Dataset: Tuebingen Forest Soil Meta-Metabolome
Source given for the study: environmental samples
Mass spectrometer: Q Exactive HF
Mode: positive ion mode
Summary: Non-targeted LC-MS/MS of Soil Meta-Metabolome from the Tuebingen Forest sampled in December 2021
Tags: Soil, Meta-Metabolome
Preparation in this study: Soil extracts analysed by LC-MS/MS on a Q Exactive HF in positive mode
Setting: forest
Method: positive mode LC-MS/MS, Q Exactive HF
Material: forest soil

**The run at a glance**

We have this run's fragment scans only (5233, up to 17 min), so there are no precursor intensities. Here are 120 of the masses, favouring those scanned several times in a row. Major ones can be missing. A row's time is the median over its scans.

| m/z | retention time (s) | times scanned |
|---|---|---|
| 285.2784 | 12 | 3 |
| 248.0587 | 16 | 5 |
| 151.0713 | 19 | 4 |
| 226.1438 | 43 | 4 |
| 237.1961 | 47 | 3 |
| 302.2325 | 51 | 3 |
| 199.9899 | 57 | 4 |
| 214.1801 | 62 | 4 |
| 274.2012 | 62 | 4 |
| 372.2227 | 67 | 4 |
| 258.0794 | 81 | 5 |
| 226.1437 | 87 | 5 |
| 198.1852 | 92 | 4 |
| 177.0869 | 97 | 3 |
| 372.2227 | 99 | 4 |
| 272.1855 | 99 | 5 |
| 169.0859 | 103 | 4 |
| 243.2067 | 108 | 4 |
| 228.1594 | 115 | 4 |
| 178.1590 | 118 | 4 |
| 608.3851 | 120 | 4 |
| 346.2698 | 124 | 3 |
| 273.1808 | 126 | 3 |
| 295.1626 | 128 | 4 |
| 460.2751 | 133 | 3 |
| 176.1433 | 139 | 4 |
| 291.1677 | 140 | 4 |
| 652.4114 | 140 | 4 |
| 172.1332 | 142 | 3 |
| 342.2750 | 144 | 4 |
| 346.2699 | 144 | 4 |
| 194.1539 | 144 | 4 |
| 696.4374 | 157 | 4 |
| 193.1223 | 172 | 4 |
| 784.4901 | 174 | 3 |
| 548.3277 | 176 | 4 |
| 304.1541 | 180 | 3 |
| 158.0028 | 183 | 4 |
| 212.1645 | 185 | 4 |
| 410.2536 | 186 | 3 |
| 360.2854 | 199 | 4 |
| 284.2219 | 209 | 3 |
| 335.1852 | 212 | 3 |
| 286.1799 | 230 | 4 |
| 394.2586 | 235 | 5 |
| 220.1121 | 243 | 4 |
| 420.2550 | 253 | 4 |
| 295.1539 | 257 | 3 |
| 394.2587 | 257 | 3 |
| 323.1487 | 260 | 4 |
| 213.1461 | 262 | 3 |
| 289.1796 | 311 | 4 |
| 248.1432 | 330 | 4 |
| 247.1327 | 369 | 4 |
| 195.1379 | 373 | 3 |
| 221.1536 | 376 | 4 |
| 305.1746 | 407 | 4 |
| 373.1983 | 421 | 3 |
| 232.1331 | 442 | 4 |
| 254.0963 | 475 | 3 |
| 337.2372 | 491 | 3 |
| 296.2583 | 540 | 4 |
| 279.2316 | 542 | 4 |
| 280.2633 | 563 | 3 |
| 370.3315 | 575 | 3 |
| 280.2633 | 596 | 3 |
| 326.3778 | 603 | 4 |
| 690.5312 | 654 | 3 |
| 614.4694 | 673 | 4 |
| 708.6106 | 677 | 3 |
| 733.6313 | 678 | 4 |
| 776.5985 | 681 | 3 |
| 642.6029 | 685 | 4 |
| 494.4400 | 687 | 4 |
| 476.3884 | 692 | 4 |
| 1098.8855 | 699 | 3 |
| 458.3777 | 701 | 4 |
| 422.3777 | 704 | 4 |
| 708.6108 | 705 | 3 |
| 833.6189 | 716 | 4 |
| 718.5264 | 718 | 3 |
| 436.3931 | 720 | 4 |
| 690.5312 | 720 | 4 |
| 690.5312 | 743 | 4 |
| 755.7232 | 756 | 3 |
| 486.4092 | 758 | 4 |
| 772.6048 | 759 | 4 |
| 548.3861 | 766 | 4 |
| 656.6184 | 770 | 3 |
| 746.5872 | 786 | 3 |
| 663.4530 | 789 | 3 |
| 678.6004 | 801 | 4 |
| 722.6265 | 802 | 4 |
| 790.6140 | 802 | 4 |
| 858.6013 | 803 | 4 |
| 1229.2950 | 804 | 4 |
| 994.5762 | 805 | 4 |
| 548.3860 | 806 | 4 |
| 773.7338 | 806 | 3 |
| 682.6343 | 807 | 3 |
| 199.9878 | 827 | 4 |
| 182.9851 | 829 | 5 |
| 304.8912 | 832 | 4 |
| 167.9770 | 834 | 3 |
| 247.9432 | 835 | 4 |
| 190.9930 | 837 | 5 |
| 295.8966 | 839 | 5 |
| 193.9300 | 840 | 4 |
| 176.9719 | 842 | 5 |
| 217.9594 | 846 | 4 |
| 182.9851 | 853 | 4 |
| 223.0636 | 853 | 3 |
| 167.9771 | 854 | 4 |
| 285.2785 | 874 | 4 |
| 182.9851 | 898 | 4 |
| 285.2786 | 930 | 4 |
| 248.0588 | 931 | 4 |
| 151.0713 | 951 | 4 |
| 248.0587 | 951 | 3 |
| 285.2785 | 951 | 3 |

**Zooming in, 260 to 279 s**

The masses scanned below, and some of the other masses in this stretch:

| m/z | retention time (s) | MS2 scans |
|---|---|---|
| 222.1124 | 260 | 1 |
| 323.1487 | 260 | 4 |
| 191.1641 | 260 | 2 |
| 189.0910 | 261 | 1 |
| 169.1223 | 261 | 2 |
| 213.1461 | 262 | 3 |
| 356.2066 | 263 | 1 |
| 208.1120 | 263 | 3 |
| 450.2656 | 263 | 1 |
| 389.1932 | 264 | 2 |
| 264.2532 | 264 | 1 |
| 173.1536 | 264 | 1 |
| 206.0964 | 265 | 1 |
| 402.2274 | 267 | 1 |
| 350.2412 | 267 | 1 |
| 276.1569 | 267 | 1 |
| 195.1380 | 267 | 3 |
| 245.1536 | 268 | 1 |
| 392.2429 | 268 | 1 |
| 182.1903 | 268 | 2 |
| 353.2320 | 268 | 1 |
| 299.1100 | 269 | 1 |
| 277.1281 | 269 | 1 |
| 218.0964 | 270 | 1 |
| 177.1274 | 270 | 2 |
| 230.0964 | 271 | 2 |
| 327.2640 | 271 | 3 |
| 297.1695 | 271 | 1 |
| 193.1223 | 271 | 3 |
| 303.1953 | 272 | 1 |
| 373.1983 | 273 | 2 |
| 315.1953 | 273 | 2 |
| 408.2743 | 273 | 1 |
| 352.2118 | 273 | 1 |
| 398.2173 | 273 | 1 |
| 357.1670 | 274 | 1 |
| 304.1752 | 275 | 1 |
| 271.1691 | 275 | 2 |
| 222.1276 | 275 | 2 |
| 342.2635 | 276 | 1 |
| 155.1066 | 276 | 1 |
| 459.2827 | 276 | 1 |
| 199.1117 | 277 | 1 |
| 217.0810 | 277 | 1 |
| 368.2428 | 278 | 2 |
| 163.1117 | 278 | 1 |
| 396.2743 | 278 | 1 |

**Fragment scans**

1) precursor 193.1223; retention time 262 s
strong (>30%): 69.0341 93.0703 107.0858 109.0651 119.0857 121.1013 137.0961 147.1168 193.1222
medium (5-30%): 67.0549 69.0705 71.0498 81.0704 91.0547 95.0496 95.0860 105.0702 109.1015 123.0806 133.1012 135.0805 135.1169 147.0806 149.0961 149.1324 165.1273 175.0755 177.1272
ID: Composition C12H17O2+; not identified further. Estimated probability 0.96.
Annotated peaks: 193.1222 = C12H17O2+ (precursor) | 165.1273 = C11H17O+ | 149.1324 = C11H17+ | 149.0961 = C10H13O+ | 147.0806 = C10H11O+ | 137.0961 = C9H13O+ | 135.1169 = C10H15+ | 135.0805 = C9H11O+ | 123.0806 = C8H11O+ | 119.0857 = C9H11+ | 109.1015 = C8H13+ | 109.0651 = C7H9O+ | 107.0858 = C8H11+ | 105.0702 = C8H9+ | 95.0860 = C7H11+ | 95.0496 = C6H7O+ | 93.0703 = C7H9+ | 91.0547 = C7H7+ | 81.0704 = C6H9+ | 71.0498 = C4H7O+ | 69.0705 = C5H9+ | 69.0341 = C4H5O+ | 67.0549 = C5H7+

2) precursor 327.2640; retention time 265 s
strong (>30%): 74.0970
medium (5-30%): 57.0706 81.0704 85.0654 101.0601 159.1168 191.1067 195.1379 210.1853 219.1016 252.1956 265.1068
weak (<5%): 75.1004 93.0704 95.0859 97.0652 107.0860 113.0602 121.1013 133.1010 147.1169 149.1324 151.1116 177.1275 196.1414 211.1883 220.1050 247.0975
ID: Tentative composition C18H35N2O3+. This ion alone may not settle the call. Estimated probability 0.86.
Annotated peaks: 252.1956 = C15H26NO2+ | 210.1853 = C13H24NO+ | 195.1379 = C12H19O2+ | 101.0601 = C5H9O2+ | 85.0654 = C5H9O+ | 81.0704 = C6H9+ | 74.0970 = C4H12N+ | 57.0706 = C4H9+

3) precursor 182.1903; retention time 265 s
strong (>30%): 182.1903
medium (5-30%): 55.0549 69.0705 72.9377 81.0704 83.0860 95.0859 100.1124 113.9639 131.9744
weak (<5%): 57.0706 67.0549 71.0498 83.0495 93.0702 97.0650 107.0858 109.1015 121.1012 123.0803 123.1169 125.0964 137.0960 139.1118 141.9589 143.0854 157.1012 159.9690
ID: Composition C12H24N+; not identified further. Estimated probability 0.98.
Annotated peaks: 182.1903 = C12H24N+ (precursor) | 123.1169 = C9H15+ | 109.1015 = C8H13+ | 100.1124 = C6H14N+ | 95.0859 = C7H11+ | 93.0702 = C7H9+ | 83.0860 = C6H11+ | 81.0704 = C6H9+ | 69.0705 = C5H9+ | 67.0549 = C5H7+ | 57.0706 = C4H9+ | 55.0549 = C4H7+

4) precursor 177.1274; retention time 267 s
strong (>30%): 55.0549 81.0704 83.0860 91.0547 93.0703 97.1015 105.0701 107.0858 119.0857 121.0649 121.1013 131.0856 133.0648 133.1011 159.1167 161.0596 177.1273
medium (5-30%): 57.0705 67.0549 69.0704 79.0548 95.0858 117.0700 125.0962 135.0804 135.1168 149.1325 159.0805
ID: Composition C12H17O+; not identified further. Estimated probability 1.00.
Annotated peaks: 177.1273 = C12H17O+ (precursor) | 149.1325 = C11H17+ | 135.1168 = C10H15+ | 135.0804 = C9H11O+ | 133.0648 = C9H9O+ | 125.0962 = C8H13O+ | 121.0649 = C8H9O+ | 119.0857 = C9H11+ | 117.0700 = C9H9+ | 107.0858 = C8H11+ | 105.0701 = C8H9+ | 97.1015 = C7H13+ | 95.0858 = C7H11+ | 93.0703 = C7H9+ | 91.0547 = C7H7+ | 83.0860 = C6H11+ | 81.0704 = C6H9+ | 79.0548 = C6H7+ | 69.0704 = C5H9+ | 67.0549 = C5H7+ | 57.0705 = C4H9+ | 55.0549 = C4H7+

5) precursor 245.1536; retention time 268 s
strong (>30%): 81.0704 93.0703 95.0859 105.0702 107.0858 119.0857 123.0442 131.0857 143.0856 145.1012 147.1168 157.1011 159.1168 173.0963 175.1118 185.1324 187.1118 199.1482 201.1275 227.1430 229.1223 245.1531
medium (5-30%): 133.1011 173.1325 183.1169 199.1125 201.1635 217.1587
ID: Composition C16H21O2+; not identified further. Estimated probability 1.00.
Annotated peaks: 245.1531 = C16H21O2+ (precursor) | 229.1223 = C15H17O2+ | 227.1430 = C16H19O+ | 217.1587 = C15H21O+ | 201.1635 = C15H21+ | 201.1275 = C14H17O+ | 199.1482 = C15H19+ | 199.1125 = C14H15O+ | 187.1118 = C13H15O+ | 185.1324 = C14H17+ | 183.1169 = C14H15+ | 175.1118 = C12H15O+ | 173.1325 = C13H17+ | 173.0963 = C12H13O+ | 157.1011 = C12H13+ | 143.0856 = C11H11+ | 123.0442 = C7H7O2+ | 119.0857 = C9H11+ | 107.0858 = C8H11+ | 105.0702 = C8H9+ | 95.0859 = C7H11+ | 93.0703 = C7H9+ | 81.0704 = C6H9+

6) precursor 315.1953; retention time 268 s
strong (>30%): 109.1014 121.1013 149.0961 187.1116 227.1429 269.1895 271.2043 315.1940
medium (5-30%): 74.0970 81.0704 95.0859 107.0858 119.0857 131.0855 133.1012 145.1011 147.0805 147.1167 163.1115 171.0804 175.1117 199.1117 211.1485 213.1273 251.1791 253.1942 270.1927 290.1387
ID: [M+H]+ of C20H26O3; a weak lead is CC(C)c1ccc2c(c1)C(=O)CC1C(C)(C(=O)O)CCCC21C or something close to it. Estimated probability 0.54.
Annotated peaks: 315.1940 = C20H27O3+ (precursor) | 269.1895 = C19H25O+ | 251.1791 = C19H23+ | 227.1429 = C16H19O+ | 213.1273 = C15H17O+ | 211.1485 = C16H19+ | 199.1117 = C14H15O+ | 187.1116 = C13H15O+ | 175.1117 = C12H15O+ | 171.0804 = C12H11O+ | 163.1115 = C11H15O+ | 149.0961 = C10H13O+ | 147.0805 = C10H11O+ | 119.0857 = C9H11+ | 109.1014 = C8H13+ | 107.0858 = C8H11+ | 95.0859 = C7H11+ | 81.0704 = C6H9+
Structure candidates for C20H26O3 [M+H]+, most likely first: CC(C)c1ccc2c(c1)C(=O)CC1C(C)(C(=O)O)CCCC21C 13% | 12-Oxograndiflorenic acid, C=C1CC23CCC4C(C)(C(=O)O)CCCC4(C)C2=CC(=O)C1C3 10% | CC(C)c1ccc2c(c1)C(=O)CC1C(C)(OC=O)CCCC21C 8% | none of these 69%

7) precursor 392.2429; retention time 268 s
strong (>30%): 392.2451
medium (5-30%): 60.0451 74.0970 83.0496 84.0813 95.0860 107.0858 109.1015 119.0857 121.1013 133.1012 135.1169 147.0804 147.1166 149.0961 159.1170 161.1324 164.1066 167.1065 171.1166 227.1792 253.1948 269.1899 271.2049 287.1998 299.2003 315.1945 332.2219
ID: Composition C22H34NO5+; not identified further. Estimated probability 0.99.
Annotated peaks: 392.2451 = C22H34NO5+ (precursor) | 332.2219 = C20H30NO3+ | 299.2003 = C20H27O2+ | 269.1899 = C19H25O+ | 253.1948 = C19H25+ | 227.1792 = C17H23+ | 171.1166 = C13H15+ | 167.1065 = C10H15O2+ | 164.1066 = C10H14NO+ | 161.1324 = C12H17+ | 149.0961 = C10H13O+ | 147.0804 = C10H11O+ | 135.1169 = C10H15+ | 119.0857 = C9H11+ | 109.1015 = C8H13+ | 107.0858 = C8H11+ | 95.0860 = C7H11+ | 84.0813 = C5H10N+ | 83.0496 = C5H7O+ | 74.0970 = C4H12N+ | 60.0451 = C2H6NO+

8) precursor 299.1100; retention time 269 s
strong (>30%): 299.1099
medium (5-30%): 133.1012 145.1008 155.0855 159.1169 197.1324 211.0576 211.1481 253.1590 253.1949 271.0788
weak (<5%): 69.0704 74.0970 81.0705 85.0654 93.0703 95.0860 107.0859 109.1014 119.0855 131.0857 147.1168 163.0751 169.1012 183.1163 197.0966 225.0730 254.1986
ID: Tentative composition C12H20NaO7+. This spectrum alone may not be enough to confirm it. Estimated probability 0.69.
Annotated peaks: 299.1099 = C12H20NaO7+ (precursor) | 271.0788 = C10H16NaO7+ | 225.0730 = C9H14NaO5+ | 211.0576 = C8H12NaO5+ | 163.0751 = C10H11O2+ | 155.0855 = C12H11+ | 119.0855 = C9H11+ | 109.1014 = C8H13+ | 107.0859 = C8H11+ | 95.0860 = C7H11+ | 93.0703 = C7H9+ | 85.0654 = C5H9O+ | 81.0705 = C6H9+ | 69.0704 = C5H9+
Structure candidates for C12H20O7 [M+Na]+, most likely first: 3R-[3R-(3R-Hydroxybutyryloxy)-butyryloxy)buteric acid, CC(O)CC(=O)OC(C)CC(=O)OC(C)CC(=O)O 35% | none of these 65%

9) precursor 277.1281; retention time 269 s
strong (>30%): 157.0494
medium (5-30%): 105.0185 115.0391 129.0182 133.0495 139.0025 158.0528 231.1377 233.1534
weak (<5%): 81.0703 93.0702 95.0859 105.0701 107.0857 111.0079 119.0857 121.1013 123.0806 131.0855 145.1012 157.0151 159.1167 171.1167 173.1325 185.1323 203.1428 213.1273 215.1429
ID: [M+H]+ of C12H20O7: Triethyl citrate, CCOC(=O)CC(O)(CC(=O)OCC)C(=O)OCC, or an isomer much like it. Estimated probability 0.92.
Annotated peaks: 157.0494 = C7H9O4+ | 133.0495 = C5H9O4+ | 129.0182 = C5H5O4+ | 115.0391 = C5H7O3+ | 105.0185 = C3H5O4+
Structure candidates for C12H20O7 [M+H]+, most likely first: Triethyl citrate, CCOC(=O)CC(O)(CC(=O)OCC)C(=O)OCC 47% | 2,5-diethoxy-3-ethoxycarbonyl-5-oxopentanoic acid, CCOC(=O)CC(C(=O)OCC)C(OCC)C(=O)O 5% | CCOC(=O)C1OC(C)(OCC)OC1C(=O)OCC 3% | none of these 45%

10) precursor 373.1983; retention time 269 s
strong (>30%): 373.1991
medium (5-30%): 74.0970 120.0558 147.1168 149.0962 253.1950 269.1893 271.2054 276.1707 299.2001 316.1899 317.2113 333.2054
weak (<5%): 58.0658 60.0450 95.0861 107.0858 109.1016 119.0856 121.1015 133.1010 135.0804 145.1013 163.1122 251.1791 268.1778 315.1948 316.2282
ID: Likely formula C20H30O5 ([M+Na]+, ion C20H30NaO5+). Estimated probability 0.78.
Annotated peaks: 373.1991 = C20H30NaO5+ (precursor) | 299.2001 = C20H27O2+ | 271.2054 = C19H27O+ | 253.1950 = C19H25+ | 251.1791 = C19H23+ | 163.1122 = C11H15O+ | 149.0962 = C10H13O+ | 135.0804 = C9H11O+ | 119.0856 = C9H11+ | 109.1016 = C8H13+ | 107.0858 = C8H11+ | 95.0861 = C7H11+

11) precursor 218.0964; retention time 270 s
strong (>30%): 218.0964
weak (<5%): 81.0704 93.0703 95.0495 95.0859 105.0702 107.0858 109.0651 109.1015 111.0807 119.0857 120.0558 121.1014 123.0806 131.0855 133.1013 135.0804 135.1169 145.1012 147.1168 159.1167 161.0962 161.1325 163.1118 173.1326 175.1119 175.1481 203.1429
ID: By mass alone: 123.0806 C8H11O+, 111.0807 C7H11O+, 109.1015 C8H13+, 109.0651 C7H9O+, 107.0858 C8H11+, 95.0859 C7H11+, 95.0495 C6H7O+, 93.0703 C7H9+, 81.0704 C6H9+.

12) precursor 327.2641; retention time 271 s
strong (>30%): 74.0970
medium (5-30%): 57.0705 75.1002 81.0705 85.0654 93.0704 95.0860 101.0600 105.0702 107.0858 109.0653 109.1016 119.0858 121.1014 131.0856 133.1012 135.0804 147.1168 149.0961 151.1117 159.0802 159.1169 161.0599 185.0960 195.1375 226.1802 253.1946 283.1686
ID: Tentative composition C18H35N2O3+. This ion alone may not settle the call. Estimated probability 0.64.
Annotated peaks: 226.1802 = C13H24NO2+ | 195.1375 = C12H19O2+ | 161.0599 = C10H9O2+ | 159.0802 = C11H11O+ | 151.1117 = C10H15O+ | 149.0961 = C10H13O+ | 135.0804 = C9H11O+ | 119.0858 = C9H11+ | 109.1016 = C8H13+ | 109.0653 = C7H9O+ | 107.0858 = C8H11+ | 105.0702 = C8H9+ | 101.0600 = C5H9O2+ | 95.0860 = C7H11+ | 93.0704 = C7H9+ | 85.0654 = C5H9O+ | 81.0705 = C6H9+ | 74.0970 = C4H12N+ | 57.0705 = C4H9+

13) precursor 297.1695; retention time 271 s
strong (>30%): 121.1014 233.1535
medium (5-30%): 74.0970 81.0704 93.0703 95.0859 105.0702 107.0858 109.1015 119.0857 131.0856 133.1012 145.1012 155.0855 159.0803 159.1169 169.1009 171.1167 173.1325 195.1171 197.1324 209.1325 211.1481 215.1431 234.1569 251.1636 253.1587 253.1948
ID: Likely formula C16H24O5 ([M+H]+, ion C16H25O5+). Estimated probability 0.87.
Annotated peaks: 251.1636 = C15H23O3+ | 233.1535 = C15H21O2+ | 215.1431 = C15H19O+ | 197.1324 = C15H17+ | 195.1171 = C15H15+ | 173.1325 = C13H17+ | 171.1167 = C13H15+ | 169.1009 = C13H13+ | 159.0803 = C11H11O+ | 155.0855 = C12H11+ | 119.0857 = C9H11+ | 109.1015 = C8H13+ | 107.0858 = C8H11+ | 105.0702 = C8H9+ | 95.0859 = C7H11+ | 93.0703 = C7H9+ | 81.0704 = C6H9+

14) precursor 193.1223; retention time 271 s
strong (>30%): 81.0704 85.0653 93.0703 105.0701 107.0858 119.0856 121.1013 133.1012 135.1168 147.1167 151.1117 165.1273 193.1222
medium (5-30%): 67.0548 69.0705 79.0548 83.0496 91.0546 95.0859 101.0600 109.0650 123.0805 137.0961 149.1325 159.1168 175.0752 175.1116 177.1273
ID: Composition C12H17O2+; not identified further. Estimated probability 1.00.
Annotated peaks: 193.1222 = C12H17O2+ (precursor) | 175.1116 = C12H15O+ | 165.1273 = C11H17O+ | 151.1117 = C10H15O+ | 149.1325 = C11H17+ | 137.0961 = C9H13O+ | 135.1168 = C10H15+ | 123.0805 = C8H11O+ | 119.0856 = C9H11+ | 109.0650 = C7H9O+ | 107.0858 = C8H11+ | 105.0701 = C8H9+ | 101.0600 = C5H9O2+ | 95.0859 = C7H11+ | 93.0703 = C7H9+ | 91.0546 = C7H7+ | 85.0653 = C5H9O+ | 83.0496 = C5H7O+ | 81.0704 = C6H9+ | 79.0548 = C6H7+ | 69.0705 = C5H9+ | 67.0548 = C5H7+

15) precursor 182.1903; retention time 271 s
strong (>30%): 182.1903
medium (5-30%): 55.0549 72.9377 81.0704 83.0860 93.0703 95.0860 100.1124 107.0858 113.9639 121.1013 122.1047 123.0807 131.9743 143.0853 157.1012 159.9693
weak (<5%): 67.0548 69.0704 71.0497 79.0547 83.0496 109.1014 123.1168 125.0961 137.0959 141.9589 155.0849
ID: Composition C12H24N+; not identified further. A better scan would help confirm this.

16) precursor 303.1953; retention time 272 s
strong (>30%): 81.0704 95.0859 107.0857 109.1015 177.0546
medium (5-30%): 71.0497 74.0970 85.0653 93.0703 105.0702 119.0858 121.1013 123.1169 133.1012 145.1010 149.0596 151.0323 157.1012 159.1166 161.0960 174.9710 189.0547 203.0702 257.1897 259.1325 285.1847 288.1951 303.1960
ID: Composition C19H27O3+; not identified further. Estimated probability 1.00.
Annotated peaks: 303.1960 = C19H27O3+ (precursor) | 285.1847 = C19H25O2+ | 259.1325 = C16H19O3+ | 257.1897 = C18H25O+ | 203.0702 = C12H11O3+ | 189.0547 = C11H9O3+ | 177.0546 = C10H9O3+ | 161.0960 = C11H13O+ | 157.1012 = C12H13+ | 149.0596 = C9H9O2+ | 123.1169 = C9H15+ | 119.0858 = C9H11+ | 109.1015 = C8H13+ | 107.0857 = C8H11+ | 105.0702 = C8H9+ | 95.0859 = C7H11+ | 93.0703 = C7H9+ | 85.0653 = C5H9O+ | 81.0704 = C6H9+ | 71.0497 = C4H7O+

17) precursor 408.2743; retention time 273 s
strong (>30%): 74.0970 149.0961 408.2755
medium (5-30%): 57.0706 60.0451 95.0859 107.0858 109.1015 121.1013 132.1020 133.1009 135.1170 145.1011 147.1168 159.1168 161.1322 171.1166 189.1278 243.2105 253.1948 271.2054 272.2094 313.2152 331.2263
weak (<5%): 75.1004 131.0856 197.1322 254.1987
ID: Composition C23H38NO5+; not identified further. Estimated probability 0.99.
Annotated peaks: 408.2755 = C23H38NO5+ (precursor) | 331.2263 = C21H31O3+ | 271.2054 = C19H27O+ | 243.2105 = C18H27+ | 197.1322 = C15H17+ | 189.1278 = C13H17O+ | 171.1166 = C13H15+ | 161.1322 = C12H17+ | 149.0961 = C10H13O+ | 135.1170 = C10H15+ | 109.1015 = C8H13+ | 107.0858 = C8H11+ | 95.0859 = C7H11+ | 57.0706 = C4H9+

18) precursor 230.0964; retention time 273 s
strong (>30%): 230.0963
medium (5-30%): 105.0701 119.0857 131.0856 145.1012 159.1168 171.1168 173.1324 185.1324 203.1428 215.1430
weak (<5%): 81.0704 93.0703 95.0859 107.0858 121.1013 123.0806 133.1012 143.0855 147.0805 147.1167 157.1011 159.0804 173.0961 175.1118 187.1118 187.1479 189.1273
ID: By mass alone: 123.0806 C8H11O+, 107.0858 C8H11+, 105.0701 C8H9+, 95.0859 C7H11+, 93.0703 C7H9+, 81.0704 C6H9+.

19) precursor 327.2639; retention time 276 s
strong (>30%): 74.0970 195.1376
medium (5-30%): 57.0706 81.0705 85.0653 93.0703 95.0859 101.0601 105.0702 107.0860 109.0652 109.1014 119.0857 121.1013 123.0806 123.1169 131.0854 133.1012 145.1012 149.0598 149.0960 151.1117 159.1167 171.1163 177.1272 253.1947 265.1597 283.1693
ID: By mass alone: 151.1117 C10H15O+, 149.0960 C10H13O+, 123.1169 C9H15+, 123.0806 C8H11O+, 119.0857 C9H11+, 109.1014 C8H13+, 109.0652 C7H9O+, 107.0860 C8H11+, 105.0702 C8H9+, 101.0601 C5H9O2+, 95.0859 C7H11+, 93.0703 C7H9+, 85.0653 C5H9O+, 81.0705 C6H9+, 74.0970 C4H12N+.

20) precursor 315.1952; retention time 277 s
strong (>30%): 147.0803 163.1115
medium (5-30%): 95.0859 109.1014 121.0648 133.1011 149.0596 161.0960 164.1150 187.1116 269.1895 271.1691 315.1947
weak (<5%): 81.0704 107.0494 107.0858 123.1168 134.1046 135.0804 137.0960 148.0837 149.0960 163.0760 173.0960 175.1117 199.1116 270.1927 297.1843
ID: Composition C20H27O3+; not identified further. Estimated probability 1.00.
Annotated peaks: 315.1947 = C20H27O3+ (precursor) | 271.1691 = C18H23O2+ | 269.1895 = C19H25O+ | 187.1116 = C13H15O+ | 173.0960 = C12H13O+ | 163.1115 = C11H15O+ | 161.0960 = C11H13O+ | 149.0960 = C10H13O+ | 149.0596 = C9H9O2+ | 147.0803 = C10H11O+ | 121.0648 = C8H9O+ | 109.1014 = C8H13+ | 95.0859 = C7H11+

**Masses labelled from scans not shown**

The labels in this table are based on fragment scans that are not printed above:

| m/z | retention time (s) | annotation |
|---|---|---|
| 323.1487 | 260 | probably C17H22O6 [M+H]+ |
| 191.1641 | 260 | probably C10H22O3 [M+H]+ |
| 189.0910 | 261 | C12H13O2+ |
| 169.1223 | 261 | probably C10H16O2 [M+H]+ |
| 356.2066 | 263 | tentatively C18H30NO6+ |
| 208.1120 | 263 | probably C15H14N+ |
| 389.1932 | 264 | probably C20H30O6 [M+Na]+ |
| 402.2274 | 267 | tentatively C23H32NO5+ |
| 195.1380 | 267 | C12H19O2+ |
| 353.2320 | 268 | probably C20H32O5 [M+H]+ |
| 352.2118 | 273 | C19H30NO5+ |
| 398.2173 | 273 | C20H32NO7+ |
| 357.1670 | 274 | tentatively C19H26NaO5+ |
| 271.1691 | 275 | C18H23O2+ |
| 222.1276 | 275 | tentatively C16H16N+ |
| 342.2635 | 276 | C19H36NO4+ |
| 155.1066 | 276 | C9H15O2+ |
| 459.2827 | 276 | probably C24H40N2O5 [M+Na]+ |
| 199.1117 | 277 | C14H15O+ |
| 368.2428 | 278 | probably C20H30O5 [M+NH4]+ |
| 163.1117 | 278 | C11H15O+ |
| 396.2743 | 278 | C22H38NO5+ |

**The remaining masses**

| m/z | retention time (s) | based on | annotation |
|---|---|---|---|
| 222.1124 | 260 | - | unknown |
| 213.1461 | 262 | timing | probably [M+Na]+ of the molecule that gives 191.1641 (C10H22O3) |
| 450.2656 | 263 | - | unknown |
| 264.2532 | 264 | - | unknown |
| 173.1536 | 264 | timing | probably [M+H-H2O]+ of the molecule that gives 191.1641 (C10H22O3) |
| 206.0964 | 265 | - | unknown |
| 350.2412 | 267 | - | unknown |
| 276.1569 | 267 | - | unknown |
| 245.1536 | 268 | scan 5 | C16H21O2+ |
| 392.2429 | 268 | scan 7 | C22H34NO5+ |
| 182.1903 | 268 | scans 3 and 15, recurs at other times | C12H24N+ (perhaps background, or a peak's tail) |
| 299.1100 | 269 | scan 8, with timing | probably [M+Na]+ of the molecule that gives 277.1281 (Triethyl citrate or an isomer), usually a lab contaminant |
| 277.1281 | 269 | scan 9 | Triethyl citrate or an isomer, C12H20O7 [M+H]+, usually a lab contaminant |
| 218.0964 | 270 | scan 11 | unknown |
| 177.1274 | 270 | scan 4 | C12H17O+ |
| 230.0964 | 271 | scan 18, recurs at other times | unknown (perhaps background, or a peak's tail) |
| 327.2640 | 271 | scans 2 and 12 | tentatively C18H35N2O3+ |
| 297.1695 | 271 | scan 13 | probably C16H24O5 [M+H]+ |
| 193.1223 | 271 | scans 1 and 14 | C12H17O2+ |
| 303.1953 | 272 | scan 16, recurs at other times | C19H27O3+ (perhaps background, or a peak's tail) |
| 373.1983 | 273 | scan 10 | probably C20H30O5 [M+Na]+ |
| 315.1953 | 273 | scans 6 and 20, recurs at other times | tentatively CC(C)c1ccc2c(c1)C(=O)CC1C(C)(C(=O)O)CCCC21C or an isomer, C20H26O3 [M+H]+ (perhaps background, or a peak's tail) |
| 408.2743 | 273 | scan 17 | C23H38NO5+ |
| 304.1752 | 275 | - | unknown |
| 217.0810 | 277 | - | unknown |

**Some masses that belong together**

- At 260 s, 3 masses probably come from one molecule, C10H22O3: 191.1641 [M+H]+, 213.1461 [M+Na]+ and 173.1536 [M+H-H2O]+.
- At 269 s, 2 masses probably come from one molecule, Triethyl citrate or an isomer (C12H20O7), usually a lab contaminant: 277.1281 [M+H]+ and 299.1100 [M+Na]+.